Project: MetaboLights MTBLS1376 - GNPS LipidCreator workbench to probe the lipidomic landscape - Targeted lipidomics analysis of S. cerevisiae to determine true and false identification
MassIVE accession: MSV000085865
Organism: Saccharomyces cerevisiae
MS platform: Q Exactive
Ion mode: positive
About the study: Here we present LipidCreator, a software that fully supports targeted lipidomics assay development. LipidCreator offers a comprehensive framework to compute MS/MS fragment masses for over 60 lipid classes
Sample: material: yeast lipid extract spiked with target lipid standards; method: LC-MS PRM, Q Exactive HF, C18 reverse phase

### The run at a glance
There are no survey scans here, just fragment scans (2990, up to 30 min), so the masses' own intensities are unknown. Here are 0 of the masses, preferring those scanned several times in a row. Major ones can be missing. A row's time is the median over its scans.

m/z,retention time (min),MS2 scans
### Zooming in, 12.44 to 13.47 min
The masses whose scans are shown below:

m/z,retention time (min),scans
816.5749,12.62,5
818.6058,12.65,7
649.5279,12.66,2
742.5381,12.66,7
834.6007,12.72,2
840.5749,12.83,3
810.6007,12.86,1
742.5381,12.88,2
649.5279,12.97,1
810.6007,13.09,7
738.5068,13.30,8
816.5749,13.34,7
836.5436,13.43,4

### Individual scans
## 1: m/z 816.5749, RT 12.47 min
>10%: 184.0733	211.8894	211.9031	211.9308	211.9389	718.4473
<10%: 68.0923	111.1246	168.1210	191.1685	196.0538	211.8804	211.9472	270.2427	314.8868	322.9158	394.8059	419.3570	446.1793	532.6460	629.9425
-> Ion formula probably C44H83NO10P+. This spectrum alone may not be enough to confirm it. Much of the strong signal is not assigned to this ion.

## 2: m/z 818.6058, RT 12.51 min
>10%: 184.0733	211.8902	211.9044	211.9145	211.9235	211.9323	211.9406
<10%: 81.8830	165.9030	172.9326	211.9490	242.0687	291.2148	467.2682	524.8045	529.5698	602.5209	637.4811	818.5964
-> Level 3: PC O-40:7 | C48H84NO7P | [M+H]+.
Peak formulas, by exact mass: 184.0733: C5H15NO4P+

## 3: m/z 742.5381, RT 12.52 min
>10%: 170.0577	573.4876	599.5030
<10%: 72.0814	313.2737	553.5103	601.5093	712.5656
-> Ion C41H77NO8P+, likely [M+H]+ of C41H76NO8P; structure open. Confidence 0.99.
Peak formulas, by exact mass: 72.0814: C4H10N+; 170.0577: C4H13NO4P+; 313.2737: C19H37O3+; 573.4876: C37H65O4+; 599.5030: C39H67O4+
Ranked candidates for C41H76NO8P [M+H]+: CCCCCC=CCC=CCC=CCCCCC(=O)OCC(COP(=O)(O)OCCN(C)C)OC(=O)CCCCCCCCCCCCCCC: 0.09; CCCCCC=CCC=CCCCCCCCC(=O)OC(COC(=O)CCCCCCCC=CCCCCCC)COP(=O)(O)OCCN(C)C: 0.06; CCCCC=CCCCCCCCC(=O)OC(COC(=O)CCCCCCCCCC=CCC=CCCCCC)COP(=O)(O)OCCN(C)C: 0.03; none of these: 0.82

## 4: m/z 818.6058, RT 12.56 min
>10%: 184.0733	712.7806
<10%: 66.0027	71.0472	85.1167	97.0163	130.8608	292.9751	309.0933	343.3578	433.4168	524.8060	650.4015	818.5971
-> Level 3: PC O-40:7 | C48H84NO7P | [M+H]+. Only the total of carbons and double bonds is known.
Peak formulas, by exact mass: 184.0733: C5H15NO4P+; 818.5971: precursor

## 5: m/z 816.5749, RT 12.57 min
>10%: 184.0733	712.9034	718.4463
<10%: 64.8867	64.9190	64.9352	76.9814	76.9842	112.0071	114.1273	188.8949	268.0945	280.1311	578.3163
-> The ion is C44H83NO10P+. This scan alone may not settle the call. Much of the strong signal is not assigned to this ion.

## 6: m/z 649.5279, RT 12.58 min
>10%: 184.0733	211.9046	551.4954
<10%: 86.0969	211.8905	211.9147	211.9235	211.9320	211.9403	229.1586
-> Fragments are those of a sphingomyelin. Mass fits SM 30:0;O2, C35H73N2O6P, as [M+H]+.
Peak formulas, by exact mass: 184.0733: C5H15NO4P+

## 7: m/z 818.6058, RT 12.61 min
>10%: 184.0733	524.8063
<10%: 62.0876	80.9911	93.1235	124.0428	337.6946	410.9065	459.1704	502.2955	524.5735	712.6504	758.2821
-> ether phosphatidylcholine; PC O-40:7; C48H84NO7P; [M+H]+.
Peak formulas, by exact mass: 184.0733: C5H15NO4P+

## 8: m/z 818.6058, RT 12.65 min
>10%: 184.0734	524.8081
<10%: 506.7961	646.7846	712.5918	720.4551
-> Lipid: PC O-40:7 (C48H84NO7P, [M+H]+).
Peak formulas, by exact mass: 184.0734: C5H15NO4P+

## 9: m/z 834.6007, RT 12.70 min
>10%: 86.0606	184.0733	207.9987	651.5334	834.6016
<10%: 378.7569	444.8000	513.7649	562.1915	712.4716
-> Fragments are those of a phosphatidylcholine. Mass fits PC 40:6, C48H84NO8P, as [M+H]+.
Peak formulas, by exact mass: 86.0606: C4H8NO+; 184.0733: C5H15NO4P+; 834.6016: precursor

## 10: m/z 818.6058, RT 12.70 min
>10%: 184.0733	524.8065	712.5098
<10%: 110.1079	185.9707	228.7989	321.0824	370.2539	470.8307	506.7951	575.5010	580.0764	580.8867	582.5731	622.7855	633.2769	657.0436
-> ether phosphatidylcholine; PC O-40:7; C48H84NO7P; [M+H]+.
Peak formulas, by exact mass: 184.0733: C5H15NO4P+; 370.2539: C27H32N+

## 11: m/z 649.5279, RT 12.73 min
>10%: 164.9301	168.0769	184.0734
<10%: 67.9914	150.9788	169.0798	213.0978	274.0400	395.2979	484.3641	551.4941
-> sphingomyelin; SM 30:0;O2; C35H73N2O6P; [M+H]+.
Peak formulas, by exact mass: 184.0734: C5H15NO4P+

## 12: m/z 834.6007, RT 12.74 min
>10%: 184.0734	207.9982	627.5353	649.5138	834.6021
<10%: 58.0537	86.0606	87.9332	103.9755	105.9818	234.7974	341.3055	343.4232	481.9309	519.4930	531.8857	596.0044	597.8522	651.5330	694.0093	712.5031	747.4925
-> phosphatidylcholine; PC 40:6; C48H84NO8P; [M+H]+.
Peak formulas, by exact mass: 86.0606: C4H8NO+; 184.0734: C5H15NO4P+; 627.5353: C41H71O4+; 651.5330: C36H76O7P+; 834.6021: precursor

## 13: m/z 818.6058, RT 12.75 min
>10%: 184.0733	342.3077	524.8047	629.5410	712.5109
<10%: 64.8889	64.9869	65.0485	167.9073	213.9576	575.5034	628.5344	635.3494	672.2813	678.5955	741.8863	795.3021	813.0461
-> Level 3: PC O-40:7 | C48H84NO7P | [M+H]+.
Peak formulas, by exact mass: 184.0733: C5H15NO4P+; 575.5034: C37H67O4+; 678.5955: C42H81NO3P+

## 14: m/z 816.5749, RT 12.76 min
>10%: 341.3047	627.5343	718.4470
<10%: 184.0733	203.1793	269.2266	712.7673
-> PG 38:4, C44H79O10P, [M+NH4]+; phosphatidylglycerol (or its isomer BMP) by its class-specific fragments. Sum composition; the individual chains are not resolved.
Peak formulas, by exact mass: 341.3047: C21H41O3+; 627.5343: C41H71O4+

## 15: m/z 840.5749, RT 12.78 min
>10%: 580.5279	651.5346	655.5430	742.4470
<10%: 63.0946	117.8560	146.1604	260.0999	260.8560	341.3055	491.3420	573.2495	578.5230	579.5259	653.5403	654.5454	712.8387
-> Fragments are those of a phosphatidylglycerol (or its isomer BMP). Mass fits PG 40:6, C46H79O10P, as [M+NH4]+.
Peak formulas, by exact mass: 655.5430: C39H76O5P+

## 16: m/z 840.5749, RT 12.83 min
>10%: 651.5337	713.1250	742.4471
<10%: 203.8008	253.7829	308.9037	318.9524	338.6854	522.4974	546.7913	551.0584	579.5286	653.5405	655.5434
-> phosphatidylglycerol (or its isomer BMP); PG 40:6; C46H79O10P; [M+NH4]+. Only the total of carbons and double bonds is known.
Peak formulas, by exact mass: 655.5434: C39H76O5P+

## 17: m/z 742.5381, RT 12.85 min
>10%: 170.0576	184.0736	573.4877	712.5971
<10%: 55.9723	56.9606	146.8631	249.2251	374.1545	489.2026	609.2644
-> Ion C41H77NO8P+, likely [M+H]+ of C41H76NO8P; structure open. Confidence 0.97.
Peak formulas, by exact mass: 170.0576: C4H13NO4P+; 184.0736: C5H15NO4P+; 573.4877: C37H65O4+

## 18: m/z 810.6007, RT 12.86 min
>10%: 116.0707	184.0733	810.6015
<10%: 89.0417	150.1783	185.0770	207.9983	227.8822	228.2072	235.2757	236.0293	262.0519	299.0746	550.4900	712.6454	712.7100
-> phosphatidylcholine; PC 38:4; C46H84NO8P; [M+H]+.
Peak formulas, by exact mass: 116.0707: C5H10NO2+; 184.0733: C5H15NO4P+; 810.6015: precursor

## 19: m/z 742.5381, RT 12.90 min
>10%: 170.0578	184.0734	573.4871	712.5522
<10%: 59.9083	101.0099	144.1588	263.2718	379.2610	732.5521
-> The ion is C41H77NO8P+. Confidence 0.99.
Peak formulas, by exact mass: 170.0578: C4H13NO4P+; 184.0734: C5H15NO4P+; 379.2610: C19H40O5P+; 573.4871: C37H65O4+

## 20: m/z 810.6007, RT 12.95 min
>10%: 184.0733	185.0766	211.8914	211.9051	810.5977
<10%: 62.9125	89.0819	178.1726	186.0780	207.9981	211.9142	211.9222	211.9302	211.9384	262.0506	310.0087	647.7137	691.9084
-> PC 38:4, C46H84NO8P, [M+H]+; phosphatidylcholine by its class-specific fragments.
Peak formulas, by exact mass: 184.0733: C5H15NO4P+; 810.5977: precursor

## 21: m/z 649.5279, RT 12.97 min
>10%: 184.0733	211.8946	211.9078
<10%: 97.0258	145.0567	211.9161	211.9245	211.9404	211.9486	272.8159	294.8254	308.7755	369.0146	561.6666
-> Fragments are those of a sphingomyelin. Mass fits SM 30:0;O2, C35H73N2O6P, as [M+H]+.
Peak formulas, by exact mass: 184.0733: C5H15NO4P+

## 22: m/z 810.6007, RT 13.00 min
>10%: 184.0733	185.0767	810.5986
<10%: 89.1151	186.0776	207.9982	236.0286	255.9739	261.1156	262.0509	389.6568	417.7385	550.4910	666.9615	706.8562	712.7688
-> [M+H]+ of PC 38:4, C46H84NO8P (rule-based lipid annotation).
Peak formulas, by exact mass: 184.0733: C5H15NO4P+; 810.5986: precursor

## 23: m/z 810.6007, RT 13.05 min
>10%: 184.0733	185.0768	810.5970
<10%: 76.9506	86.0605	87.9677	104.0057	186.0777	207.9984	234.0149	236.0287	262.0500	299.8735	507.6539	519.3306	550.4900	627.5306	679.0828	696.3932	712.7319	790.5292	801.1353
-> [M+H]+ of PC 38:4, C46H84NO8P (rule-based lipid annotation).
Peak formulas, by exact mass: 184.0733: C5H15NO4P+; 810.5970: precursor

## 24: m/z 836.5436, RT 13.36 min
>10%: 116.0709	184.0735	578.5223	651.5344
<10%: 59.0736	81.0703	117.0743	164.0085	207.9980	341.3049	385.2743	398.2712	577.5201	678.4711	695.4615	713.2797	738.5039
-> PS 40:6, C46H78NO10P, [M+H]+; phosphatidylserine by its class-specific fragments. Sum composition; the individual chains are not resolved.
Peak formulas, by exact mass: 116.0709: C5H10NO2+; 341.3049: C21H41O3+; 577.5201: C37H69O4+

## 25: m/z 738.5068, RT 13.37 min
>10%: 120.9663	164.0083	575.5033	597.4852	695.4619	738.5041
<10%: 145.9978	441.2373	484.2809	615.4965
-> Ion C39H74NNaO8P+, likely [M+Na]+ of C39H74NO8P; structure open. Confidence 0.94.
Peak formulas, by exact mass: 164.0083: C2H8NNaO4P+; 575.5033: C37H67O4+; 597.4852: C37H66NaO4+; 695.4619: C37H69NaO8P+ loss of C2H5N; 738.5041: precursor

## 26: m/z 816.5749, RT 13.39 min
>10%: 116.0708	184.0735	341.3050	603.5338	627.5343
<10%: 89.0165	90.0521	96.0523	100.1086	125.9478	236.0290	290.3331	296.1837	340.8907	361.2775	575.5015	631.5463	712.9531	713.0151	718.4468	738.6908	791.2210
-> The ion is C44H83NO10P+. Confidence 0.91.
Peak formulas, by exact mass: 116.0708: C5H10NO2+; 184.0735: C5H15NO4P+; 341.3050: C21H41O3+; 603.5338: C39H71O4+; 627.5343: C41H71O4+

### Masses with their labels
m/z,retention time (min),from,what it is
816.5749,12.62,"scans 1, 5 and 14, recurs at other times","PG 38:4 or its isomer BMP, C44H79O10P [M+NH4]+ (perhaps background, or a peak's tail)"
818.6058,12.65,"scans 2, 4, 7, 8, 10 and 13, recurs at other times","PC O-40:7, C48H84NO7P [M+H]+ (perhaps background, or a peak's tail)"
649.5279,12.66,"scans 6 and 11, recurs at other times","SM 30:0;O2, C35H73N2O6P [M+H]+ (perhaps background, or a peak's tail)"
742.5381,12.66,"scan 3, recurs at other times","probably C41H76NO8P [M+H]+ (perhaps background, or a peak's tail)"
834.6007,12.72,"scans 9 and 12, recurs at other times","PC 40:6, C48H84NO8P [M+H]+ (perhaps background, or a peak's tail)"
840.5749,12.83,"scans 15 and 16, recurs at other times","PG 40:6 or its isomer BMP, C46H79O10P [M+NH4]+ (perhaps background, or a peak's tail)"
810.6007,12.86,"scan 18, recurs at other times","PC 38:4, C46H84NO8P [M+H]+ (perhaps background, or a peak's tail)"
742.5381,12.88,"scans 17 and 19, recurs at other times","probably C41H76NO8P [M+H]+ (perhaps background, or a peak's tail)"
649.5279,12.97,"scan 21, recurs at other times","SM 30:0;O2, C35H73N2O6P [M+H]+ (perhaps background, or a peak's tail)"
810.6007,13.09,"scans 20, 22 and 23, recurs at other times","PC 38:4, C46H84NO8P [M+H]+ (perhaps background, or a peak's tail)"
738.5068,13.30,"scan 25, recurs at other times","probably C39H74NO8P [M+Na]+ (perhaps background, or a peak's tail)"
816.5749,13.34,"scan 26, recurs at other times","C44H83NO10P+ (perhaps background, or a peak's tail)"
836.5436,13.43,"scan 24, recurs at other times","PS 40:6, C46H78NO10P [M+H]+ (perhaps background, or a peak's tail)"